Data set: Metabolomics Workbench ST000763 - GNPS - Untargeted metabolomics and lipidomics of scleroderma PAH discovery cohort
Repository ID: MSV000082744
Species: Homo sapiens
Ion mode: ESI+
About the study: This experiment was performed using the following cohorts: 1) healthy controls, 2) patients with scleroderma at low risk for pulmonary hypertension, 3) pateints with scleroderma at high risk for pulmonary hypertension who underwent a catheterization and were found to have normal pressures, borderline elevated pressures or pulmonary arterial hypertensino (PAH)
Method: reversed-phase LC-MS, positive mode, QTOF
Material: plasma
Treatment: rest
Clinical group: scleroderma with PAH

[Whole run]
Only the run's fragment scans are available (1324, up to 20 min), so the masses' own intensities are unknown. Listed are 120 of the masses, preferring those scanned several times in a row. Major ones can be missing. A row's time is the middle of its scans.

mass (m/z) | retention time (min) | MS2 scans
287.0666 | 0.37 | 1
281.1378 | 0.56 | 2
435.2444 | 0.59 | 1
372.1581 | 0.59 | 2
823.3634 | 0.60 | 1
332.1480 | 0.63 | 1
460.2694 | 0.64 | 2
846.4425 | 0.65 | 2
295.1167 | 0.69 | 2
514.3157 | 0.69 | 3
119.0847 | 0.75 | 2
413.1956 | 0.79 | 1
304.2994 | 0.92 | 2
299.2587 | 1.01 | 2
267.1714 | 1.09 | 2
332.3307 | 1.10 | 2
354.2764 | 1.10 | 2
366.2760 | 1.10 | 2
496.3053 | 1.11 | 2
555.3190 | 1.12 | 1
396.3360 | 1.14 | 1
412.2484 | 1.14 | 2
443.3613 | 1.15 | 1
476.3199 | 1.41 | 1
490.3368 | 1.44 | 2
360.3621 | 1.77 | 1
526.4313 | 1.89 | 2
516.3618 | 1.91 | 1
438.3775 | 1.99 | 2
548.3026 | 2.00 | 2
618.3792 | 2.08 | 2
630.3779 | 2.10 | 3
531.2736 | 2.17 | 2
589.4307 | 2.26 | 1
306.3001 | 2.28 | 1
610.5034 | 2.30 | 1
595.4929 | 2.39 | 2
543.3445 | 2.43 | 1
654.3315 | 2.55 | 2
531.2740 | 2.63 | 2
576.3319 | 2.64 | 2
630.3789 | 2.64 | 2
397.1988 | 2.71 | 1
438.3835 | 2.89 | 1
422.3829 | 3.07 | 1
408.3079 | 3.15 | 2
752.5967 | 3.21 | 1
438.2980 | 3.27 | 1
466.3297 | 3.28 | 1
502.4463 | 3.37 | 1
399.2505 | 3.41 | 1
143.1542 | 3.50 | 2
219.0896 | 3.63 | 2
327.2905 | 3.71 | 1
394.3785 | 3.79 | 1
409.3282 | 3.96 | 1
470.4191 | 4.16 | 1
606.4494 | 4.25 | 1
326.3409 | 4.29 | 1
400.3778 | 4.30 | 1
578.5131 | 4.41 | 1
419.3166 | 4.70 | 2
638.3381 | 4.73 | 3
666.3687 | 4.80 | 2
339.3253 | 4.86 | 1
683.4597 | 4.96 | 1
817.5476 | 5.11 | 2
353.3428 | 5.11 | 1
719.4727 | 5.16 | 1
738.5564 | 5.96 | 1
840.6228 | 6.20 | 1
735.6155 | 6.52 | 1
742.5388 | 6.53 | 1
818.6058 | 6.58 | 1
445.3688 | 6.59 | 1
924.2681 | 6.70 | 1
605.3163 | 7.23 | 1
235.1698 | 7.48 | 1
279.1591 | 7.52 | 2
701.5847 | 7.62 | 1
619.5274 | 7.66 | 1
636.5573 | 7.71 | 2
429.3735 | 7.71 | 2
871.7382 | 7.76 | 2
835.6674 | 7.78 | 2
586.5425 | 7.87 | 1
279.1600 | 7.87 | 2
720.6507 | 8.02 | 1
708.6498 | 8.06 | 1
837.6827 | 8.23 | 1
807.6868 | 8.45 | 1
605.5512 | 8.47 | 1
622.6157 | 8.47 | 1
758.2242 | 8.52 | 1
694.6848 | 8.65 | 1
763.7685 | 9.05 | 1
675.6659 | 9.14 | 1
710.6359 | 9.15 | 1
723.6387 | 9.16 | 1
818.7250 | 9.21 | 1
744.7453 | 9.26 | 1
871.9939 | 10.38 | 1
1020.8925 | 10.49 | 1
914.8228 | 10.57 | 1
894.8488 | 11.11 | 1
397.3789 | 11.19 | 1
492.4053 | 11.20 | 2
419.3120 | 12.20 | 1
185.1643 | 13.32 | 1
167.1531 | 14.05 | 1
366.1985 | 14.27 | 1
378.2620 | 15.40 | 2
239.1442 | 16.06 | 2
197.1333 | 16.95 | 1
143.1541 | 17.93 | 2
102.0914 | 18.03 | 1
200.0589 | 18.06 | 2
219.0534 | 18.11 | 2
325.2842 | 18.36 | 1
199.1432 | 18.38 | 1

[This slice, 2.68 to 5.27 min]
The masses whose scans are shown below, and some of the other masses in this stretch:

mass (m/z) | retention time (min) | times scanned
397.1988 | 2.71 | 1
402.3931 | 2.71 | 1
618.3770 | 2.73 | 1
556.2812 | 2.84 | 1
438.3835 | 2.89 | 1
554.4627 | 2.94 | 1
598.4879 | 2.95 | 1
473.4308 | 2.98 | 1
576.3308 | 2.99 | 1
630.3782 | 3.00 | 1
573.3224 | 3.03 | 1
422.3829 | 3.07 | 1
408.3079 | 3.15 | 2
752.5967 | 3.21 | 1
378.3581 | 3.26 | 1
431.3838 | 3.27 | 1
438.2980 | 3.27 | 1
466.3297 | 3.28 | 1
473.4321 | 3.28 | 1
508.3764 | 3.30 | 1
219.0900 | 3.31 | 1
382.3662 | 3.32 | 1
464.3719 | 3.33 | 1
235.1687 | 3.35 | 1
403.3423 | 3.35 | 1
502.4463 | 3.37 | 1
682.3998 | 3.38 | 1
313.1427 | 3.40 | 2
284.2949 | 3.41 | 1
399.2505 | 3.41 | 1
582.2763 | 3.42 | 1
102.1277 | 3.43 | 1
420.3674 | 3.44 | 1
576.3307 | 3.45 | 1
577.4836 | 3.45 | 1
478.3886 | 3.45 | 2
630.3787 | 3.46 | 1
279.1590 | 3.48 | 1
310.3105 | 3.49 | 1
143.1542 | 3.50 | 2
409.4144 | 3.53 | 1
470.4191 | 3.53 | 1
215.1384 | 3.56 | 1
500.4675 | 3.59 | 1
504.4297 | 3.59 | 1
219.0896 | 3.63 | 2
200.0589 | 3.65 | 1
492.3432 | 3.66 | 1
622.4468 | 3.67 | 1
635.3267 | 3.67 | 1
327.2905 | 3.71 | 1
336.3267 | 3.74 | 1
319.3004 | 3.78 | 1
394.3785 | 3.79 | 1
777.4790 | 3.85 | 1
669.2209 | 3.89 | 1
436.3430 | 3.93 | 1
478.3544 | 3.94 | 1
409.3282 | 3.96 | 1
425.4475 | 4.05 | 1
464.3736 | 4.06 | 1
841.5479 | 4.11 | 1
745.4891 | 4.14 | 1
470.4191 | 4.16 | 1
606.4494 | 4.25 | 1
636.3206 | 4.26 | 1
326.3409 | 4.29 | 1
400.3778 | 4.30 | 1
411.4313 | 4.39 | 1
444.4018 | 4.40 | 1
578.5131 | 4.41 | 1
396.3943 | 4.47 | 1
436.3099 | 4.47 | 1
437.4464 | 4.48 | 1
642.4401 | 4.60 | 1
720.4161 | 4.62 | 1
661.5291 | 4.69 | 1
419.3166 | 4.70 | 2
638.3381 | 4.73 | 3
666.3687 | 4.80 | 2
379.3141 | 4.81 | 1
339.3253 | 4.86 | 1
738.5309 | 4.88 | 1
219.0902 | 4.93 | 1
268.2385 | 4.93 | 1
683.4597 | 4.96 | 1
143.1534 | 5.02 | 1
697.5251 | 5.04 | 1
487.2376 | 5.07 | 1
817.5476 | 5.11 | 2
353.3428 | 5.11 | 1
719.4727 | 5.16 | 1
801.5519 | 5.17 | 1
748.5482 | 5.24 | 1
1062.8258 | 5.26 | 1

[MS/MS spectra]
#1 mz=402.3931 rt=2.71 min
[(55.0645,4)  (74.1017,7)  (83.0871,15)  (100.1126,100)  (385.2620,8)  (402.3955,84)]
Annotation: Ion formula C24H52NO3+; adduct and structure open. A better scan would help confirm this. Confidence 0.94.
Assigned peaks:
  100.1126: C6H14N+
  402.3955: C24H52NO3+ (precursor)

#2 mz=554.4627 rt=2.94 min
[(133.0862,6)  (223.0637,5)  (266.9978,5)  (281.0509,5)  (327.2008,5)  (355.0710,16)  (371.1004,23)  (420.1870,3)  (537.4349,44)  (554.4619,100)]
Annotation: Neutral losses: NH3 to 537.4349.

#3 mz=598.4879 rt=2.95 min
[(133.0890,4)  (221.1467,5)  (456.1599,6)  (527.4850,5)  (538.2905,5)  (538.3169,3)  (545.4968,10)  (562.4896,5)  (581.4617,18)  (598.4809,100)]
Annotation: Neutral losses: NH3 to 581.4617.

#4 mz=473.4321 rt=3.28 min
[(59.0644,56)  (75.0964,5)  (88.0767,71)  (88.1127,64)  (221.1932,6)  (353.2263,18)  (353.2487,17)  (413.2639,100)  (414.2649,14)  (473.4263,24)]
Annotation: Small ions: 88.1127 C5H14N+, 88.0767 C4H10NO+.

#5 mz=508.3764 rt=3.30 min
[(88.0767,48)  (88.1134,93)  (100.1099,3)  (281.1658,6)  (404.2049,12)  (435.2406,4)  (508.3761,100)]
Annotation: Tentative composition C28H55KNO4+. Another ion of the same compound would help confirm this.

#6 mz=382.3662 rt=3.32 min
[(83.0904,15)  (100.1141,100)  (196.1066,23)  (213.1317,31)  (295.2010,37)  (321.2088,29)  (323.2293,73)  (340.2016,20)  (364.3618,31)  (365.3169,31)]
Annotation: Tentative composition C24H48NO2+. A better scan would help confirm this.

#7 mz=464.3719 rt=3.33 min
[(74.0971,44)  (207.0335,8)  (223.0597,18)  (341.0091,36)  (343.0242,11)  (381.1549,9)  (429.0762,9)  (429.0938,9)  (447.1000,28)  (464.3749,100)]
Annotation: Tentative composition C28H50NO4+. A better scan would help confirm this.

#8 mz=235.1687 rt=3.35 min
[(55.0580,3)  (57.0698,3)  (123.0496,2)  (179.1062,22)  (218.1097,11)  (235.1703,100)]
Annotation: Tentatively 3,5-Ditert-butyl-4-hydroxybenzaldehyde, CC(C)(C)c1cc(C=O)cc(C(C)(C)C)c1O or a related isomer (C15H22O2, [M+H]+). Confidence 0.55.
Possible structures for C15H22O2 [M+H]+ (probability):
  3,5-Ditert-butyl-4-hydroxybenzaldehyde, CC(C)(C)c1cc(C=O)cc(C(C)(C)C)c1O: 0.43
  3,5-Di-tert-butylsalicylaldehyde, CC(C)(C)c1cc(C=O)c(O)c(C(C)(C)C)c1: 0.06
  none of these: 0.51
Assigned peaks:
  57.0698: C4H9+
  179.1062: C11H15O2+ (loss of C4H8)
  235.1703: C15H23O2+ (precursor)

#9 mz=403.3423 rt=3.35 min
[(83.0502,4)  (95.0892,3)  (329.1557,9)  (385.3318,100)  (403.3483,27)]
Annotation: Neutral losses: H2O to 385.3318. Formula candidates: C23H47O5+ 0.79; C24H43N4O+ 0.19. If right, neutral C23H46O5, [M+H]+.

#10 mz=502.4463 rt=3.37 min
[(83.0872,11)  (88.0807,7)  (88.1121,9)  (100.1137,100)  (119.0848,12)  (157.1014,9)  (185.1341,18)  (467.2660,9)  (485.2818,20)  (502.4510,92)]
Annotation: Small ions: 157.1014 C12H13+, 88.1121 C5H14N+.

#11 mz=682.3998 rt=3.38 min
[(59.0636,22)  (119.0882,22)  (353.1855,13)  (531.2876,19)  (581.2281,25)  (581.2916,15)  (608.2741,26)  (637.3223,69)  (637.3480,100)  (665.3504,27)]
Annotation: Unassigned.

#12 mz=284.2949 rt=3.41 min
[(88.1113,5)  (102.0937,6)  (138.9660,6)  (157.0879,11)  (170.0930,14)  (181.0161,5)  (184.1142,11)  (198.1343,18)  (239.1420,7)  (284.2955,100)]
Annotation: Likely formula C18H37NO ([M+H]+, ion C18H38NO+).

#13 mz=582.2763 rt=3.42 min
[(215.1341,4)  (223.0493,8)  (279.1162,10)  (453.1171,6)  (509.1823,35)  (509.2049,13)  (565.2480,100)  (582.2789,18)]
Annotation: Tentative composition C29H46NO7P2+. Confidence 0.59.
Assigned peaks:
  223.0493: C4H17O6P2+
  565.2480: C29H43O7P2+ (loss of NH3)
  582.2789: C29H46NO7P2+ (precursor)

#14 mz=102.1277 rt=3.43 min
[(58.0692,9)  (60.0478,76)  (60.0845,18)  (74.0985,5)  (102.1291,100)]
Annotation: Tentative composition C6H16N+.

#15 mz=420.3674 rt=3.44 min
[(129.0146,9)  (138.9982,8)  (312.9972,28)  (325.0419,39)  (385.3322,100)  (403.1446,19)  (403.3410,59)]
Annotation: Neutral losses: NH3 to 403.3410, H2O + NH3 to 385.3322.

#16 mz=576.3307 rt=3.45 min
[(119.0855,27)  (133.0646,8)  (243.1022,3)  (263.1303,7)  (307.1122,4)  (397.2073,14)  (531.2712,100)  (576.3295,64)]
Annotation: Neutral losses: C2H7N to 531.2712. Small ions: 119.0855 C9H11+. Formula candidates: C28H51NO9P+ 0.27.

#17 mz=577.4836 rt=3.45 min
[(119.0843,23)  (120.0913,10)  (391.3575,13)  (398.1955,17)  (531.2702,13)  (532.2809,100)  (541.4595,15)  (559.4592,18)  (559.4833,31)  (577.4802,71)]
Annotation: Tentative composition C36H65O5+. A better scan would help confirm this.

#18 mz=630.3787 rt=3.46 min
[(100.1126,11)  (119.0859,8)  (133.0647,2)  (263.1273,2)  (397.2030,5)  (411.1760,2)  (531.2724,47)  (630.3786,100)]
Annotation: Small ions: 119.0859 C9H11+, 100.1126 C6H14N+. Formula candidates: C39H52NO6+ 0.29; C32H57NO9P+ 0.27.

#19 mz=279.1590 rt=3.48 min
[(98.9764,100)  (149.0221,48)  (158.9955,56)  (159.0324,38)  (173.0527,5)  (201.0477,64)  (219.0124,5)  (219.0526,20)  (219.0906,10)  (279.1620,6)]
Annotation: Likely calcium adduct ion: CaC10H27N2O4+. Confidence 0.73.

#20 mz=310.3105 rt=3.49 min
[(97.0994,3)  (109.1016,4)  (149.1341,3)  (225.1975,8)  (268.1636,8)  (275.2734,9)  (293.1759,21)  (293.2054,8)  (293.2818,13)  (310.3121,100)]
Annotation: Tentative composition C20H40NO+.

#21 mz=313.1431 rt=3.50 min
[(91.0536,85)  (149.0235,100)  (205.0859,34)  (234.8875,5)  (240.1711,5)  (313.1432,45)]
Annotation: Likely Benzyl butyl phthalate, CCCCOC(=O)c1ccccc1C(=O)OCc1ccccc1 or a close isomer (C19H20O4, [M+H]+). Confidence 0.81. Likely class: Benzene and substituted derivatives.
Possible structures for C19H20O4 [M+H]+ (probability):
  Benzyl butyl phthalate, CCCCOC(=O)c1ccccc1C(=O)OCc1ccccc1: 0.45
  none of these: 0.55
Assigned peaks:
  91.0536: C7H7+
  149.0235: C8H5O3+
  205.0859: C12H13O3+
  313.1432: C19H21O4+ (precursor)

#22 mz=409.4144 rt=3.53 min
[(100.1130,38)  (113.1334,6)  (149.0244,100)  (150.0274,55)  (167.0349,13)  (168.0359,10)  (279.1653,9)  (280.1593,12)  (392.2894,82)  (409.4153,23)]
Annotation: Small ions: 113.1334 C8H17+, 100.1130 C6H14N+.

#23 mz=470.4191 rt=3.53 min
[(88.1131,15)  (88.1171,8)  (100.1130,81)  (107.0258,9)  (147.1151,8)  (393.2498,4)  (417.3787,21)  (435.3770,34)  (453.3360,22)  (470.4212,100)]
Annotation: Ion formula C28H56NO4+; adduct and structure open. Confidence 0.97. Likely class: Fatty Acyls. A better scan would help confirm this.

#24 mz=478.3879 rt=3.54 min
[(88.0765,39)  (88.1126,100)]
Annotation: Formula candidates: C29H52NO4+ 0.75. If right, neutral C29H51NO4, [M+H]+. If C29H52NO4+: peaks explained: 88.1126 C5H14N+, 88.0765 C4H10NO+.

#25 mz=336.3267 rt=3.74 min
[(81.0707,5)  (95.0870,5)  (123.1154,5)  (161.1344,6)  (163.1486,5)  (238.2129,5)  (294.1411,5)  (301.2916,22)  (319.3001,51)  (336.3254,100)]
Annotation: Tentative composition C22H42NO+. Confidence 0.80.
Assigned peaks:
  81.0707: C6H9+
  163.1486: C12H19+
  301.2916: C22H37+ (loss of H2O + NH3)
  319.3001: C22H39O+ (loss of NH3)
  336.3254: C22H42NO+ (precursor)

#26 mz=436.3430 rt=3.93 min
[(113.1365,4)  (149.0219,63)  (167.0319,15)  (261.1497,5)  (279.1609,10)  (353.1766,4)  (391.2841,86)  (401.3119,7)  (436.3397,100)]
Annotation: Tentative composition C26H46NO4+. Another ion of the same compound would help confirm this. Confidence 0.71.
Assigned peaks:
  279.1609: C16H23O4+
  391.2841: C24H39O4+ (loss of C2H7N)
  436.3397: C26H46NO4+ (precursor)

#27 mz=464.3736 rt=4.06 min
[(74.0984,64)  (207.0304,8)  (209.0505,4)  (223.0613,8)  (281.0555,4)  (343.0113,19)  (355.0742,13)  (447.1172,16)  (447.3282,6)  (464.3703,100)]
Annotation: Tentative composition C28H50NO4+. A better scan would help confirm this.

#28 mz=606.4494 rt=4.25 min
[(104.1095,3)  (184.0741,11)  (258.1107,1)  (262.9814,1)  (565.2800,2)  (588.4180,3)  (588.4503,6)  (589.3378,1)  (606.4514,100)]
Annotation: Probably LPC 24:1, C32H64NO7P, as [M+H]+. Confidence 0.86.
Assigned peaks:
  184.0741: C5H15NO4P+
  258.1107: C8H21NO6P+
  606.4514: C32H65NO7P+ (precursor)

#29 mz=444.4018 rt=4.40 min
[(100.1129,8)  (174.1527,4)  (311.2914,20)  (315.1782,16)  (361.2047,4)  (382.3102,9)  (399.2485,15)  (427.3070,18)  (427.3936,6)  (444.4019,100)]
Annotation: Tentative composition C26H54NO4+. A better scan would help confirm this.

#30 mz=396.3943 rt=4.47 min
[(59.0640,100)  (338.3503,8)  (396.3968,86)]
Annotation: Tentative composition C24H50N3O+. Another ion of the same compound would help confirm this.

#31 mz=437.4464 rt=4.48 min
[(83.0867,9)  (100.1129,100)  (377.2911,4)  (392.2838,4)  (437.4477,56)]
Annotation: Likely formula C28H56N2O ([M+H]+, ion C28H57N2O+). Confidence 0.95.
Assigned peaks:
  83.0867: C6H11+
  100.1129: C6H14N+
  437.4477: C28H57N2O+ (precursor)

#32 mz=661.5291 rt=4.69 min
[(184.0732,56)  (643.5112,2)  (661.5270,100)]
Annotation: [M+H]+ of SM 31:1;O2, C36H73N2O6P (rule-based lipid annotation).
Assigned peaks:
  184.0732: C5H15NO4P+
  661.5270: C36H74N2O6P+ (precursor)

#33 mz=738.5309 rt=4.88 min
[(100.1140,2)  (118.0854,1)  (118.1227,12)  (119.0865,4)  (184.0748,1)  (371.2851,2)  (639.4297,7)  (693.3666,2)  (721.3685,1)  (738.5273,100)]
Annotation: Small ions: 119.0865 C9H11+, 118.1227 C6H16NO+, 118.0854 C5H12NO2+. Formula candidates: C45H72NO7+ 0.17.

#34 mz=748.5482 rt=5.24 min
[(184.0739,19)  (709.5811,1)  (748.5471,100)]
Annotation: Likely formula C40H78NO9P ([M+H]+, ion C40H79NO9P+). Confidence 0.78. Likely class: Glycerophospholipids.
Assigned peaks:
  184.0739: C5H15NO4P+
  748.5471: C40H79NO9P+ (precursor)

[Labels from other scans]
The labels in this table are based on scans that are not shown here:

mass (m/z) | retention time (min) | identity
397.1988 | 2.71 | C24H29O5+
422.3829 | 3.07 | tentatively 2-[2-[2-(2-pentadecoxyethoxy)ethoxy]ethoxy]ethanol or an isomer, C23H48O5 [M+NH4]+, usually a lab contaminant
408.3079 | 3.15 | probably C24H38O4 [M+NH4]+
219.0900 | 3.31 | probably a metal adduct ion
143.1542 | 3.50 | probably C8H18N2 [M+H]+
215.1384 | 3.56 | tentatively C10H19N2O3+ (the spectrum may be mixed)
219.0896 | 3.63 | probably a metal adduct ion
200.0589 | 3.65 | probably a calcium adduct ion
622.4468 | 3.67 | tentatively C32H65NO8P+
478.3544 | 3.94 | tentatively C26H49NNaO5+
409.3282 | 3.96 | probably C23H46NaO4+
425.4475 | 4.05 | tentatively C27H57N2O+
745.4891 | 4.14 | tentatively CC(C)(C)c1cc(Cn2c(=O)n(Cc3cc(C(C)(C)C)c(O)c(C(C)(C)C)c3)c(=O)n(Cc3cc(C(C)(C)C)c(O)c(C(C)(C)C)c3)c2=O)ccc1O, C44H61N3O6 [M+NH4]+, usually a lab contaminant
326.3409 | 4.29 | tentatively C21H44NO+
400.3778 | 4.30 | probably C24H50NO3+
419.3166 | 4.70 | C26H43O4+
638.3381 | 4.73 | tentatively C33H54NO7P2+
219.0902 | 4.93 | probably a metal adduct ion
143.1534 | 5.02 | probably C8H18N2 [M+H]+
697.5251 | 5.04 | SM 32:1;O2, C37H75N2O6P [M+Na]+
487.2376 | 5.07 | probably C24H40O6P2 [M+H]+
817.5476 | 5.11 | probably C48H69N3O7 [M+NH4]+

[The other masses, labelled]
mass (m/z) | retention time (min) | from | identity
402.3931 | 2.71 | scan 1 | probably C24H52NO3+
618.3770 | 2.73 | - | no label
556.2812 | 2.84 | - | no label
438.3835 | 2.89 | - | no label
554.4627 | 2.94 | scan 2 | no label
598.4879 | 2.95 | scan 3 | no label
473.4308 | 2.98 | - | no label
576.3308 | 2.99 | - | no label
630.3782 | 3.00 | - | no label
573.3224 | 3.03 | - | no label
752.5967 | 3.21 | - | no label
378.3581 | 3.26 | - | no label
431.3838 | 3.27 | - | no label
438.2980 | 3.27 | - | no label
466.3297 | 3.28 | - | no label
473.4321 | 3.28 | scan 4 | no label
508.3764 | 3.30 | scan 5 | tentatively C28H55KNO4+
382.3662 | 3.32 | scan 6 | tentatively C24H48NO2+
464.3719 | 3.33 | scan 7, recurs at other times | tentatively C28H50NO4+ (perhaps background, or a peak's tail)
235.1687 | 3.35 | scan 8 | tentatively 3,5-Ditert-butyl-4-hydroxybenzaldehyde or an isomer, C15H22O2 [M+H]+, usually a lab contaminant
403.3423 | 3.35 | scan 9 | no label
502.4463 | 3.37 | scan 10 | no label
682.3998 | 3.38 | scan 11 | no label
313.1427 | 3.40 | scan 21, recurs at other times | likely Benzyl butyl phthalate or an isomer, C19H20O4 [M+H]+, usually a lab contaminant (perhaps background, or a peak's tail)
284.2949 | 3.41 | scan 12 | probably C18H37NO [M+H]+
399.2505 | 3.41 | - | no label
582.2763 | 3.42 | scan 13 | tentatively C29H46NO7P2+
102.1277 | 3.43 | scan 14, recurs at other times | tentatively C6H16N+ (perhaps background, or a peak's tail)
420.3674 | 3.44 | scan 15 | no label
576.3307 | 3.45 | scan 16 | no label
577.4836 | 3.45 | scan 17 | tentatively C36H65O5+
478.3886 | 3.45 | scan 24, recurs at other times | no label (perhaps background, or a peak's tail)
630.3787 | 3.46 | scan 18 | no label
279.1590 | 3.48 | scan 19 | probably a calcium adduct ion
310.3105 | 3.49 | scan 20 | tentatively C20H40NO+
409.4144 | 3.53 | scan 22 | no label
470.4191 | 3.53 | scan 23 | probably C28H56NO4+
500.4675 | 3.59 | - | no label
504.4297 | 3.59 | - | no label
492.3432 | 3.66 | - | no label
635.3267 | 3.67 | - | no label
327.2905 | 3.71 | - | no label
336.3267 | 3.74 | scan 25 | tentatively C22H42NO+
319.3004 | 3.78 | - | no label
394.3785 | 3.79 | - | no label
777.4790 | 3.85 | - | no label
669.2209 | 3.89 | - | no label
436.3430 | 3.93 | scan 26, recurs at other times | tentatively C26H46NO4+ (perhaps background, or a peak's tail)
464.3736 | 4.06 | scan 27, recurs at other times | tentatively C28H50NO4+ (perhaps background, or a peak's tail)
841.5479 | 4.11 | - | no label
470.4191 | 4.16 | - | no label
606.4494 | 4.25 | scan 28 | likely LPC 24:1, C32H64NO7P [M+H]+
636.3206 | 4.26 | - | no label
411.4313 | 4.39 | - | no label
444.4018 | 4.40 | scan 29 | tentatively C26H54NO4+
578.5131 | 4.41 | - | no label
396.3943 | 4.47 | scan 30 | tentatively C24H50N3O+
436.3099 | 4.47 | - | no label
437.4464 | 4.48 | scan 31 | probably C28H56N2O [M+H]+
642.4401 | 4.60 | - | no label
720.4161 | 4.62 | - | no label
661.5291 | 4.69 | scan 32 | SM 31:1;O2, C36H73N2O6P [M+H]+
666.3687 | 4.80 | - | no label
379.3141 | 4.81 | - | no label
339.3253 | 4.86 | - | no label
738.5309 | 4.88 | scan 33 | no label
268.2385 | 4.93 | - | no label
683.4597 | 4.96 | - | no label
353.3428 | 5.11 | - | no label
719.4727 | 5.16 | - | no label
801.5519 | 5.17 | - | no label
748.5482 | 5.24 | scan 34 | probably C40H78NO9P [M+H]+
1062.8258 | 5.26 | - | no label